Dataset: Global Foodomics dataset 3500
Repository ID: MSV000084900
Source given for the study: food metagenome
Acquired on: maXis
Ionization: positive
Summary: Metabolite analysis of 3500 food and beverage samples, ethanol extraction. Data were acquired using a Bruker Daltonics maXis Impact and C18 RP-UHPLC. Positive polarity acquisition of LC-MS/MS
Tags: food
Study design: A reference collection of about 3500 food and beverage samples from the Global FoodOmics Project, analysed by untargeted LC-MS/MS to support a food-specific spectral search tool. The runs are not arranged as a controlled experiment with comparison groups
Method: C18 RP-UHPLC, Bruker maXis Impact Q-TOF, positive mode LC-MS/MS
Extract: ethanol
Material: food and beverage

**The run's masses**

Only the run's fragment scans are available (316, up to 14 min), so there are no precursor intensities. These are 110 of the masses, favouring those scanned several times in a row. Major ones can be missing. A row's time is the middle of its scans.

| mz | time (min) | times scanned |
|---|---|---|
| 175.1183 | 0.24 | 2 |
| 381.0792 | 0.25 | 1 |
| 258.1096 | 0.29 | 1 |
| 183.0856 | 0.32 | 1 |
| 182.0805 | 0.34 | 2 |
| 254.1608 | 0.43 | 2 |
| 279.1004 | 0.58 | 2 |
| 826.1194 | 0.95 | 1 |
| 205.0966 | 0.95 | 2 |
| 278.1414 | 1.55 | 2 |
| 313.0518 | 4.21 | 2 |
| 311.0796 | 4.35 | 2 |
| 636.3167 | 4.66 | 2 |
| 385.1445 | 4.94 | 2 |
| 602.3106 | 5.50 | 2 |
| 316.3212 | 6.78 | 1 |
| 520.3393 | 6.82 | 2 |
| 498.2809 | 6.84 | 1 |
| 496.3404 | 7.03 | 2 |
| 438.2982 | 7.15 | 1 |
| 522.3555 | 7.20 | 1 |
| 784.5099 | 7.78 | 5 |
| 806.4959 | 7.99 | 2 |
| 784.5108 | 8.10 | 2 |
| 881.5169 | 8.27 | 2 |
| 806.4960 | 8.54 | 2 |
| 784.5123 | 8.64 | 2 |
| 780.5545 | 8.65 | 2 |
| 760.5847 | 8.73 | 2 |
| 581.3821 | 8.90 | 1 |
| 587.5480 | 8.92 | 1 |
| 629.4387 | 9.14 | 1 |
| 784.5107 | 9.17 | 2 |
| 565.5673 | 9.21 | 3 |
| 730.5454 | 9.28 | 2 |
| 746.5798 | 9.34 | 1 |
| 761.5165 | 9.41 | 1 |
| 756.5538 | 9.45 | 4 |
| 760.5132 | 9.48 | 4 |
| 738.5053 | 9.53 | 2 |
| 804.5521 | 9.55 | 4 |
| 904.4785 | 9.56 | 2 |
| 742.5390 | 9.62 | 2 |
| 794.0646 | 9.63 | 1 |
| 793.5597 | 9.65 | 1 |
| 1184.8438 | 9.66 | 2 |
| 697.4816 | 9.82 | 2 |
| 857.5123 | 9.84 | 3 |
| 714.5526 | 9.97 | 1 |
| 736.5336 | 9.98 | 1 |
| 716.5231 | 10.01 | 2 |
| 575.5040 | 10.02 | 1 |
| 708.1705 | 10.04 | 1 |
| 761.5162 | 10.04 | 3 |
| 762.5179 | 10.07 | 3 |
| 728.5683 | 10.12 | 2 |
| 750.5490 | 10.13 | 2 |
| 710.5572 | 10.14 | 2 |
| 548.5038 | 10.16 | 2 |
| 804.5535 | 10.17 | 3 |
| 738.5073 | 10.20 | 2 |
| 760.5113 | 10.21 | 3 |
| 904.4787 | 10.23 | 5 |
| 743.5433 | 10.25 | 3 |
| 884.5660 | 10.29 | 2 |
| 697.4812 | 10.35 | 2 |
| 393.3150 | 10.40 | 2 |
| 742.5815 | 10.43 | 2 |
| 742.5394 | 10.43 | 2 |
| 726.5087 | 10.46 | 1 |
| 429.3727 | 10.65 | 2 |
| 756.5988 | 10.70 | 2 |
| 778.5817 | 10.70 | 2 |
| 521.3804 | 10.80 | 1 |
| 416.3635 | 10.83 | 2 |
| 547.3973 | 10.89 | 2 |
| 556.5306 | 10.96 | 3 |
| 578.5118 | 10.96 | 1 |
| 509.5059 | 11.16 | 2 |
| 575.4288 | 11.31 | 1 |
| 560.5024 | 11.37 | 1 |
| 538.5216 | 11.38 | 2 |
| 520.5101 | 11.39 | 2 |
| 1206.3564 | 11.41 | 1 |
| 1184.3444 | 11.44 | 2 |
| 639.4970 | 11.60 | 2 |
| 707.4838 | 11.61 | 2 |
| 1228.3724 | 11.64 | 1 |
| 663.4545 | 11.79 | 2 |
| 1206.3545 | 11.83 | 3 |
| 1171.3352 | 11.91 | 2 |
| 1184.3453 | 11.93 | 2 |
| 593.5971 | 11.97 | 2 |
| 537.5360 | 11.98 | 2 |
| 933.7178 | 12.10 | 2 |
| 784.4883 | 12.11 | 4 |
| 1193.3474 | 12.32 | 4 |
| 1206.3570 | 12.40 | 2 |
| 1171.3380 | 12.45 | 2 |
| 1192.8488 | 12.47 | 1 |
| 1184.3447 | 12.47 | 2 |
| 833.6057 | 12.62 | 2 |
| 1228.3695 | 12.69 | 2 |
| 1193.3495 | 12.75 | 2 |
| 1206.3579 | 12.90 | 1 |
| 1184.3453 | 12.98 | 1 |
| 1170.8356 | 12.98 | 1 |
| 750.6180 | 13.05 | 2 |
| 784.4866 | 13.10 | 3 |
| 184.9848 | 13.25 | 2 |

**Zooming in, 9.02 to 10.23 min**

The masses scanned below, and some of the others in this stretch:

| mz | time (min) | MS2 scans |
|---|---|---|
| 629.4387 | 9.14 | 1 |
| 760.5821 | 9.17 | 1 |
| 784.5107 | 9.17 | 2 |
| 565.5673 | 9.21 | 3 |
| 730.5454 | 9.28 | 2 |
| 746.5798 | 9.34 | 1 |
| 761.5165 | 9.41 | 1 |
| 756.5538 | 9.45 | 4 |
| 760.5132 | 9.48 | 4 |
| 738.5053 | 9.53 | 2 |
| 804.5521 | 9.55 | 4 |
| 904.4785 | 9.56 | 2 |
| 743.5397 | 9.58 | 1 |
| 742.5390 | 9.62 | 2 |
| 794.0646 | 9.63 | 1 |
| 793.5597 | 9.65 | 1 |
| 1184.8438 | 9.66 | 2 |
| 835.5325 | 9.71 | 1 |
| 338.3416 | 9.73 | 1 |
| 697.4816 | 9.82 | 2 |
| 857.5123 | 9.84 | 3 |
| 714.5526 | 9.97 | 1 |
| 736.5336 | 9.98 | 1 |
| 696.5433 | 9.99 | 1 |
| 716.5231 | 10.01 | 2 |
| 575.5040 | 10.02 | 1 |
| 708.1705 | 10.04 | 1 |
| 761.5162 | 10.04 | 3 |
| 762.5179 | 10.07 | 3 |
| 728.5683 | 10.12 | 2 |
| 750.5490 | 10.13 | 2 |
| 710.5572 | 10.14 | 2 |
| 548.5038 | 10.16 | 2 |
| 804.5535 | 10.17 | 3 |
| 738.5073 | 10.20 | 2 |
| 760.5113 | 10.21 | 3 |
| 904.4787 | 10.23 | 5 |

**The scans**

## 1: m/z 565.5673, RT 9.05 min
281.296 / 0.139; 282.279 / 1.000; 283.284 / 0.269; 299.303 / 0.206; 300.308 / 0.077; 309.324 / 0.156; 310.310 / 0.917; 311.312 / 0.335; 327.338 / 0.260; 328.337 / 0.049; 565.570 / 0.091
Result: [M+H]+ of C36H72N2O2; a weak lead is N-[2-(hexadecanoylamino)ethyl]octadecanamide, CCCCCCCCCCCCCCCCCC(=O)NCCNC(=O)CCCCCCCCCCCCCCC or something close to it. Confidence 0.52.
Ranked candidates for C36H72N2O2 [M+H]+: N-[2-(hexadecanoylamino)ethyl]octadecanamide, CCCCCCCCCCCCCCCCCC(=O)NCCNC(=O)CCCCCCCCCCCCCCC: 0.43 | not listed: 0.57
Peak assignments: 282.279 C18H36NO+ | 299.303 C18H39N2O+ | 309.324 C20H41N2+ | 310.310 C20H40NO+ | 327.338 C20H43N2O+ | 565.570 C36H73N2O2+ (precursor)

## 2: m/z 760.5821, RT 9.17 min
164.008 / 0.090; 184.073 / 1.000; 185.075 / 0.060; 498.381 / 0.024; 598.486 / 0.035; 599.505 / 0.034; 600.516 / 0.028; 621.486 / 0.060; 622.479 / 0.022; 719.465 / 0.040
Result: Level 3: PC 34:1 | C42H82NO8P | [M+H]+.
Peak assignments: 184.073 C5H15NO4P+ | 621.486 C34H70O7P+

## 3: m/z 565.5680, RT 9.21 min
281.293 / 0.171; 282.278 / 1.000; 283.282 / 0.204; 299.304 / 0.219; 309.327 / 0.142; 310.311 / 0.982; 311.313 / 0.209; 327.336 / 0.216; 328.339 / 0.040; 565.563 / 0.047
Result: [M+H]+ of C36H72N2O2; a weak lead is N-[2-(hexadecanoylamino)ethyl]octadecanamide, CCCCCCCCCCCCCCCCCC(=O)NCCNC(=O)CCCCCCCCCCCCCCC or something close to it. Confidence 0.52.
Ranked candidates for C36H72N2O2 [M+H]+: N-[2-(hexadecanoylamino)ethyl]octadecanamide, CCCCCCCCCCCCCCCCCC(=O)NCCNC(=O)CCCCCCCCCCCCCCC: 0.43 | not listed: 0.57
Peak assignments: 281.293 C18H37N2+ | 282.278 C18H36NO+ | 299.304 C18H39N2O+ | 309.327 C20H41N2+ | 327.336 C20H43N2O+ | 565.563 C36H73N2O2+ (precursor)

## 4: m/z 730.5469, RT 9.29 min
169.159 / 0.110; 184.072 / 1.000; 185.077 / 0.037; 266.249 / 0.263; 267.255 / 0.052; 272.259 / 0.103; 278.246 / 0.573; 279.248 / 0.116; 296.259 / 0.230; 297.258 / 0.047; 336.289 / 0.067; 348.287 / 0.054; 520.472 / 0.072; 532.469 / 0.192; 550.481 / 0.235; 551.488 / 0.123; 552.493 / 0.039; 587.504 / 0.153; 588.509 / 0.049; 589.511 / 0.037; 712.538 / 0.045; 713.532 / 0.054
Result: Neutral losses: C6H12O6 to 550.481. By mass alone: 169.159 C11H21O+. No confident formula. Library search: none.

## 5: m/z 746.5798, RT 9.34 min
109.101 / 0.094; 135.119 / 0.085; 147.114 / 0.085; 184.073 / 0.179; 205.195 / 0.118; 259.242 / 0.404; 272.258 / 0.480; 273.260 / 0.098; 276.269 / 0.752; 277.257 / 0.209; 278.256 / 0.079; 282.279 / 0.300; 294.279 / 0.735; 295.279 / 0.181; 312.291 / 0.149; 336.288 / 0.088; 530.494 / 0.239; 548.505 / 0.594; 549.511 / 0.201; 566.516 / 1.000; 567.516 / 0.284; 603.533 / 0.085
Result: Ion C41H80NO10+, likely [M+H]+ of C41H79NO10; structure open. Confidence 0.98.
Peak assignments: 109.101 C8H13+ | 205.195 C15H25+ | 259.242 C19H31+ | 272.258 C16H34NO2+ | 276.269 C19H34N+ | 282.279 C18H36NO+ | 294.279 C19H36NO+ | 336.288 C21H38NO2+ | 548.505 C35H66NO3+ | 566.516 C35H68NO4+ | 603.533 C39H71O4+

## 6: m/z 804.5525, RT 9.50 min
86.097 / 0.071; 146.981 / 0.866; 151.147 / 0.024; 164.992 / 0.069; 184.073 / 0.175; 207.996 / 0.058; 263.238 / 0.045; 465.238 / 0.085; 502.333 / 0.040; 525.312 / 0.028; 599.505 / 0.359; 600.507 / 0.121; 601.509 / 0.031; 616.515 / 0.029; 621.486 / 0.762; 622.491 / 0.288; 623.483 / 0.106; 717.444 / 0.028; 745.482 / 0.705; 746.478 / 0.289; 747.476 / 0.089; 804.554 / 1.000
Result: Tentatively the lipid PC 36:4 (C44H80NO8P, [M+Na]+). Confidence 0.60.
Peak assignments: 86.097 C5H12N+ | 146.981 C2H5NaO4P+ | 164.992 C2H7NaO5P+ | 207.996 C3H8NNaO6P+ | 746.478 C41H72NaO8P+• | 747.476 C40H71NNaO8P+• | 804.554 C44H80NNaO8P+ (precursor)

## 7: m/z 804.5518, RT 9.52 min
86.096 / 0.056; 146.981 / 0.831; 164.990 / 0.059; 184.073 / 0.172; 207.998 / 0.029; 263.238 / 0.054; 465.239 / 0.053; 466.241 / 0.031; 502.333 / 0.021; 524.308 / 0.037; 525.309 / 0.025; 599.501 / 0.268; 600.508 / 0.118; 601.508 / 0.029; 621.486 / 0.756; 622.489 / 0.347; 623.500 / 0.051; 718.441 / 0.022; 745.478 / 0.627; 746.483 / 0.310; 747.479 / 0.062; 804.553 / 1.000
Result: Tentatively the lipid PC 36:4 (C44H80NO8P, [M+Na]+). Confidence 0.60.
Peak assignments: 86.096 C5H12N+ | 146.981 C2H5NaO4P+ | 465.239 C25H38O6P+ | 745.478 C41H71NaO8P+ | 804.553 C44H80NNaO8P+ (precursor)

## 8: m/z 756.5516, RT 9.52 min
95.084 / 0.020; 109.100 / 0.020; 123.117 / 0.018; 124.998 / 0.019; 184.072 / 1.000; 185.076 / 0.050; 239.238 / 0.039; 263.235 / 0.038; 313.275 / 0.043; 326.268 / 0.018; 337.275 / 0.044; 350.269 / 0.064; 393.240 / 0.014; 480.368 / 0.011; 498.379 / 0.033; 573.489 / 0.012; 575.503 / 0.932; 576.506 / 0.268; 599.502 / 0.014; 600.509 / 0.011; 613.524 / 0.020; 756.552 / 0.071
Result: phosphatidylcholine; PC 34:3; C42H78NO8P; [M+H]+.
Peak assignments: 184.072 C5H15NO4P+ | 350.269 C21H36NO3+ | 575.503 C37H67O4+ | 756.552 C42H79NO8P+ (precursor)

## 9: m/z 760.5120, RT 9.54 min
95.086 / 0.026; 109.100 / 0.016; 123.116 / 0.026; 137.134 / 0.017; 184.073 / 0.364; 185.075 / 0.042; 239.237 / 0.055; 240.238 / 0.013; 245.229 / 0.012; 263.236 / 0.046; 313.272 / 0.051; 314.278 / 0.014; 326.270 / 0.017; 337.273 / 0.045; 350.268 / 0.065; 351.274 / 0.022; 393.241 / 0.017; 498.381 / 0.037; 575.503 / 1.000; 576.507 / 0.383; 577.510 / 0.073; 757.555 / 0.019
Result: [M+H]+ of PS 34:2, C40H74NO10P (rule-based lipid annotation).
Peak assignments: 239.237 C16H31O+ | 263.236 C18H31O+ | 313.272 C19H37O3+ | 337.273 C21H37O3+ | 350.268 C21H36NO3+ | 575.503 C37H67O4+

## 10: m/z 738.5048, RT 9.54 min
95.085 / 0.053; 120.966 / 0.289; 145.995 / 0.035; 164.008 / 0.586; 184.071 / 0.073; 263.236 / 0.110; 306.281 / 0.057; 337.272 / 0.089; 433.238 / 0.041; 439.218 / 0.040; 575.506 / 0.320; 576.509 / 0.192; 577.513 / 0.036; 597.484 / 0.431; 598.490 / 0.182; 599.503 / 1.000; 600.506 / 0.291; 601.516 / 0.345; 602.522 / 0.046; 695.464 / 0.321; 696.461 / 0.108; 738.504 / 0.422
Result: Ion formula C39H74NNaO8P+; adduct and structure open. Confidence 0.98.
Peak assignments: 95.085 C7H11+ | 164.008 C2H8NNaO4P+ | 263.236 C18H31O+ | 337.272 C21H37O3+ | 601.516 C37H70NaO4+ | 738.504 C39H74NNaO8P+ (precursor)

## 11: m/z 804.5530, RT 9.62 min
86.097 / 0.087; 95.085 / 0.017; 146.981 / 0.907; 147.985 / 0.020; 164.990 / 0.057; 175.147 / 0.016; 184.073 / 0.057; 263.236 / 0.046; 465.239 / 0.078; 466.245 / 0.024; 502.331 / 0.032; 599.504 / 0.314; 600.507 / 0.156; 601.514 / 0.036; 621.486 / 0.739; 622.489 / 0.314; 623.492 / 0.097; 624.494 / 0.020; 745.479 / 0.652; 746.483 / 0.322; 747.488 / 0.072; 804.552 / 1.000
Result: Ion formula C44H80NNaO8P+; adduct and structure open. Confidence 0.98.
Peak assignments: 86.097 C5H12N+ | 146.981 C2H5NaO4P+ | 263.236 C18H31O+ | 465.239 C25H38O6P+ | 745.479 C41H71NaO8P+ | 804.552 C44H80NNaO8P+ (precursor)

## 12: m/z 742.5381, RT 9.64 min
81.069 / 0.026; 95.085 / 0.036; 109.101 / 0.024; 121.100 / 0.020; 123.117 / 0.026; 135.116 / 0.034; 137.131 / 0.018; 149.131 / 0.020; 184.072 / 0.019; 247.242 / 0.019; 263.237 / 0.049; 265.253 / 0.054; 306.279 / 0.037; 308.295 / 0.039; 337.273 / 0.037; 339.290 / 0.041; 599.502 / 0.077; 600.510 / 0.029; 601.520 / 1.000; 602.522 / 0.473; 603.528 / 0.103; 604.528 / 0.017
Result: [M+H]+ of PE 36:3, C41H76NO8P (rule-based lipid annotation).
Peak assignments: 263.237 C18H31O+ | 265.253 C18H33O+ | 599.502 C39H67O4+ | 601.520 C39H69O4+

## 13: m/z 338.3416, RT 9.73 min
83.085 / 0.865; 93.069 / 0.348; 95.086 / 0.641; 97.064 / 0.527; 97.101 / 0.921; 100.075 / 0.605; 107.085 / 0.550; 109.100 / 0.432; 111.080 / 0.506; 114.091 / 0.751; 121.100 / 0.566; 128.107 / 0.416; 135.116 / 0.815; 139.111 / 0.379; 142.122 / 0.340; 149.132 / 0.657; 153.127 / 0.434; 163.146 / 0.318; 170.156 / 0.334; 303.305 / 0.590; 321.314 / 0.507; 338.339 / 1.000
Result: Ion C22H44NO+, likely [M+H]+ of C22H43NO; structure open. Confidence 0.96.
Peak assignments: 83.085 C6H11+ | 93.069 C7H9+ | 95.086 C7H11+ | 97.064 C6H9O+ | 97.101 C7H13+ | 100.075 C5H10NO+ | 107.085 C8H11+ | 109.100 C8H13+ | 111.080 C7H11O+ | 114.091 C6H12NO+ | 121.100 C9H13+ | 128.107 C7H14NO+ | 135.116 C10H15+ | 139.111 C9H15O+ | 142.122 C8H16NO+ | 149.132 C11H17+ | 153.127 C10H17O+ | 303.305 C22H39+ | 321.314 C22H41O+ | 338.339 C22H44NO+ (precursor)

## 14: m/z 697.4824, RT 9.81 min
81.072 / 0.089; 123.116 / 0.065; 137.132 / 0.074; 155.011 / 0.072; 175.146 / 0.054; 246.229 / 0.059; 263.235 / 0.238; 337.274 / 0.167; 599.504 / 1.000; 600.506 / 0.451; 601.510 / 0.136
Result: Tentatively the lipid PA 36:4 (C39H69O8P, [M+H]+). Confidence 0.52.
Peak assignments: 123.116 C9H15+ | 137.132 C10H17+ | 263.235 C18H31O+ | 337.274 C21H37O3+ | 599.504 C39H67O4+

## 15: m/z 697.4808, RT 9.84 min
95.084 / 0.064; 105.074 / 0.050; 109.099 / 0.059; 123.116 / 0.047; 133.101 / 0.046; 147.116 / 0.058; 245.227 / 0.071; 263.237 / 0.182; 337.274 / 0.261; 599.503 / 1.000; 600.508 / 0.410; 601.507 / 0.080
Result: Tentatively the lipid PA 36:4 (C39H69O8P, [M+H]+). Confidence 0.52.
Peak assignments: 95.084 C7H11+ | 123.116 C9H15+ | 133.101 C10H13+ | 147.116 C11H15+ | 245.227 C18H29+ | 263.237 C18H31O+ | 337.274 C21H37O3+ | 599.503 C39H67O4+

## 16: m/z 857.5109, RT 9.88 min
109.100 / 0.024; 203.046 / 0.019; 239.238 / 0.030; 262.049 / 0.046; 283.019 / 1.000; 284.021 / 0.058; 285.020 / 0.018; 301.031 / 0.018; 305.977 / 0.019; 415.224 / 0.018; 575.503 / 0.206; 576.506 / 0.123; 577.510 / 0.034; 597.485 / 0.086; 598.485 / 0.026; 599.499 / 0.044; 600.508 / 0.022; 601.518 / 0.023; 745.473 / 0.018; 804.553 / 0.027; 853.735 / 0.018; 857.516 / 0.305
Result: Ion C43H79NaO13P+, likely [M+Na]+ of C43H79O13P; structure open. Confidence 0.97.
Peak assignments: 575.503 C37H67O4+ | 857.516 C43H79NaO13P+ (precursor)

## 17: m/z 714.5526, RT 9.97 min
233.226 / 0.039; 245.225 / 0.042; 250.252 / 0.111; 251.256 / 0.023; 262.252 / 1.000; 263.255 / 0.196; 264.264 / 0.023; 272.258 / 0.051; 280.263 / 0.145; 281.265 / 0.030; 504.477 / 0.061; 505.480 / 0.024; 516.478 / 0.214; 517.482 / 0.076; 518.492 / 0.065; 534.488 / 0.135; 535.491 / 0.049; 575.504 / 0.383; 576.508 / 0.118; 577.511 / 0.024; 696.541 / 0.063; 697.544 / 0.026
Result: Tentatively the lipid HexCer 34:2;O3 (C40H75NO9, [M+H]+). Confidence 0.54.
Peak assignments: 245.225 C18H29+ | 250.252 C17H32N+ | 262.252 C18H32N+ | 272.258 C16H34NO2+ | 280.263 C18H34NO+ | 504.477 C33H62NO2+ | 516.478 C34H62NO2+ | 518.492 C34H64NO2+ | 534.488 C34H64NO3+ | 575.504 C37H67O4+ | 696.541 C40H74NO8+

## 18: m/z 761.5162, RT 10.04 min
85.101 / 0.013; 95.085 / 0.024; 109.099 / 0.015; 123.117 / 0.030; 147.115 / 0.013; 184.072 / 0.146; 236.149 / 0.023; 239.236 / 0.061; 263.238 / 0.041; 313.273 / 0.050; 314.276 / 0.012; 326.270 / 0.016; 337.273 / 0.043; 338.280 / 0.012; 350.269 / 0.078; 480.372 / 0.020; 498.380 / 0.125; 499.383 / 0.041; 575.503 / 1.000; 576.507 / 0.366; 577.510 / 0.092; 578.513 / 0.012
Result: Probably PS 34:2, C40H74NO10P, as [M+H]+. The selected precursor is its M+1 isotope peak. Confidence 0.85.

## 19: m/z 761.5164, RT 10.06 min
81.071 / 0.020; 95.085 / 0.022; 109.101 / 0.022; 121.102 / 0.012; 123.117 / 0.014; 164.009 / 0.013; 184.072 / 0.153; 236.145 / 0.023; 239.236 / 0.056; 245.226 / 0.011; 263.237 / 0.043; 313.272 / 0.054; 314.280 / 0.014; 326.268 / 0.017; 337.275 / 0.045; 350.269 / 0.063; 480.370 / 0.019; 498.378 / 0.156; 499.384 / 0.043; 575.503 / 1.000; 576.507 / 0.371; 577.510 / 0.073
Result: Probably PS 34:2, C40H74NO10P, as [M+H]+. The selected precursor is its M+1 isotope peak. Confidence 0.88.

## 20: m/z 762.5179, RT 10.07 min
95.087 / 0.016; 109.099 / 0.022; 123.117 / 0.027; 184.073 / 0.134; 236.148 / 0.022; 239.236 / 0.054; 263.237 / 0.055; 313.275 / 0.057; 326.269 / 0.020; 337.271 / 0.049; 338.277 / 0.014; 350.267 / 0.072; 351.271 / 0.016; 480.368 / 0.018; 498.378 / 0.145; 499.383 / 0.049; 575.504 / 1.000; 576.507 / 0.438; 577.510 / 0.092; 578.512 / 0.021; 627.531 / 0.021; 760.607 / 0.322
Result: Tentatively the lipid PS 34:2 (C40H74NO10P, [M+H]+). The selected precursor is its M+2 isotope peak. Confidence 0.60.

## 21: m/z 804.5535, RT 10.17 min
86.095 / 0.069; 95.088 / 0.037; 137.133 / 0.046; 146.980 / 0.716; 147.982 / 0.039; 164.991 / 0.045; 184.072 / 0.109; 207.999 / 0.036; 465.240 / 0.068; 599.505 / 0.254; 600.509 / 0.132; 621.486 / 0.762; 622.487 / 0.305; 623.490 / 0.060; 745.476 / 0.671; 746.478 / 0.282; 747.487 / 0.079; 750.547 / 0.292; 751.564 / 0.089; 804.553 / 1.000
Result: Tentatively the lipid PC 36:4 (C44H80NO8P, [M+Na]+). Confidence 0.59.
Peak assignments: 86.095 C5H12N+ | 137.133 C10H17+ | 146.980 C2H5NaO4P+ | 164.991 C2H7NaO5P+ | 465.240 C25H38O6P+ | 745.476 C41H71NaO8P+ | 747.487 C41H73NaO8P+ | 751.564 C44H80O7P+ | 804.553 C44H80NNaO8P+ (precursor)

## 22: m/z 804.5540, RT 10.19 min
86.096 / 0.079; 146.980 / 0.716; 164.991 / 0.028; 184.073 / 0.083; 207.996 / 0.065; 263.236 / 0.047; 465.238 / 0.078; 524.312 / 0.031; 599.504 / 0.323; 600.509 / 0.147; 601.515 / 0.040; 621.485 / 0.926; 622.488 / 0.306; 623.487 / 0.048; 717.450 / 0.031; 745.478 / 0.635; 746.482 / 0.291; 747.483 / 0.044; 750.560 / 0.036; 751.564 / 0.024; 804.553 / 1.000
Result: Tentatively the lipid PC 36:4 (C44H80NO8P, [M+Na]+). Confidence 0.60.
Peak assignments: 86.096 C5H12N+ | 146.980 C2H5NaO4P+ | 207.996 C3H8NNaO6P+ | 263.236 C18H31O+ | 745.478 C41H71NaO8P+ | 804.553 C44H80NNaO8P+ (precursor)

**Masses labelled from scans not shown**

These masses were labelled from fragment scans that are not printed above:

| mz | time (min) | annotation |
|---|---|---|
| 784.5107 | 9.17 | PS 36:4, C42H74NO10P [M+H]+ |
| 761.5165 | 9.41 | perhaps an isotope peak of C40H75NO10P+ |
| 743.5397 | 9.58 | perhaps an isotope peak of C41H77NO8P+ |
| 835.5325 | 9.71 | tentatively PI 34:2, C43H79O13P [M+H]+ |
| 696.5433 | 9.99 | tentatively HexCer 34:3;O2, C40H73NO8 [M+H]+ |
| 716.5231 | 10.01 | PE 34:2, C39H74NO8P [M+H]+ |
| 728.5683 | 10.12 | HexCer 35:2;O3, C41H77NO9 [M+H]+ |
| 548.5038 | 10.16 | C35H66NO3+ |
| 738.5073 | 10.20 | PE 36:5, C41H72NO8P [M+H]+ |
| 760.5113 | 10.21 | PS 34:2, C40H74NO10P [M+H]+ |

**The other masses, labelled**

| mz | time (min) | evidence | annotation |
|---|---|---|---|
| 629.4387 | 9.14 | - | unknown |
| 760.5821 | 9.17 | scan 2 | PC 34:1, C42H82NO8P [M+H]+ |
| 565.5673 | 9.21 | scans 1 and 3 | tentatively N-[2-(hexadecanoylamino)ethyl]octadecanamide or an isomer, C36H72N2O2 [M+H]+, usually a lab contaminant |
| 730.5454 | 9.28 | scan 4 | unknown |
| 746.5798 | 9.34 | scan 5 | probably C41H79NO10 [M+H]+ |
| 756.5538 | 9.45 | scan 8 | PC 34:3, C42H78NO8P [M+H]+ |
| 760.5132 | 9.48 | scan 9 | PS 34:2, C40H74NO10P [M+H]+ |
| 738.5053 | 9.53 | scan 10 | C39H74NNaO8P+ |
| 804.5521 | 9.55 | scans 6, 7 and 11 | tentatively PC 36:4, C44H80NO8P [M+Na]+ |
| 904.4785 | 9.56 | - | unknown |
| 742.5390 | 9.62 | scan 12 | PE 36:3, C41H76NO8P [M+H]+ |
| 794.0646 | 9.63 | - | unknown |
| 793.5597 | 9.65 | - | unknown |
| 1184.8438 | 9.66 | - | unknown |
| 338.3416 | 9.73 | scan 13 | probably C22H43NO [M+H]+ |
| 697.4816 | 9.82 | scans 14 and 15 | tentatively PA 36:4, C39H69O8P [M+H]+ |
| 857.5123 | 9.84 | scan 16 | probably C43H79O13P [M+Na]+ |
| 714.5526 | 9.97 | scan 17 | tentatively HexCer 34:2;O3, C40H75NO9 [M+H]+ |
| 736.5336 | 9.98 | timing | probably [M+Na]+ of the molecule that gives 714.5526 (tentatively HexCer 34:2;O3) |
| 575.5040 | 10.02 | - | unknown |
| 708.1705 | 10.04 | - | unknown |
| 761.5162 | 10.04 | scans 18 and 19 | perhaps an isotope peak of C40H75NO10P+ |
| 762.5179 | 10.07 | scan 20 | perhaps an isotope peak of C40H75NO10P+ |
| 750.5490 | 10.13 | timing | probably [M+Na]+ of the molecule that gives 728.5683 (HexCer 35:2;O3) |
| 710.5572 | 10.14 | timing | probably [M+H-H2O]+ of the molecule that gives 728.5683 (HexCer 35:2;O3) |
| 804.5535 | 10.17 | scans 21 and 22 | tentatively PC 36:4, C44H80NO8P [M+Na]+ |
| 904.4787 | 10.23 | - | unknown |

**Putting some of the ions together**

- At 9.97 min, 2 masses probably come from one molecule, tentatively HexCer 34:2;O3 (C40H75NO9): 714.5526 [M+H]+ and 736.5336 [M+Na]+.
- At 10.12 min, 3 masses probably come from one molecule, HexCer 35:2;O3 (C41H77NO9): 728.5683 [M+H]+, 750.5490 [M+Na]+ and 710.5572 [M+H-H2O]+.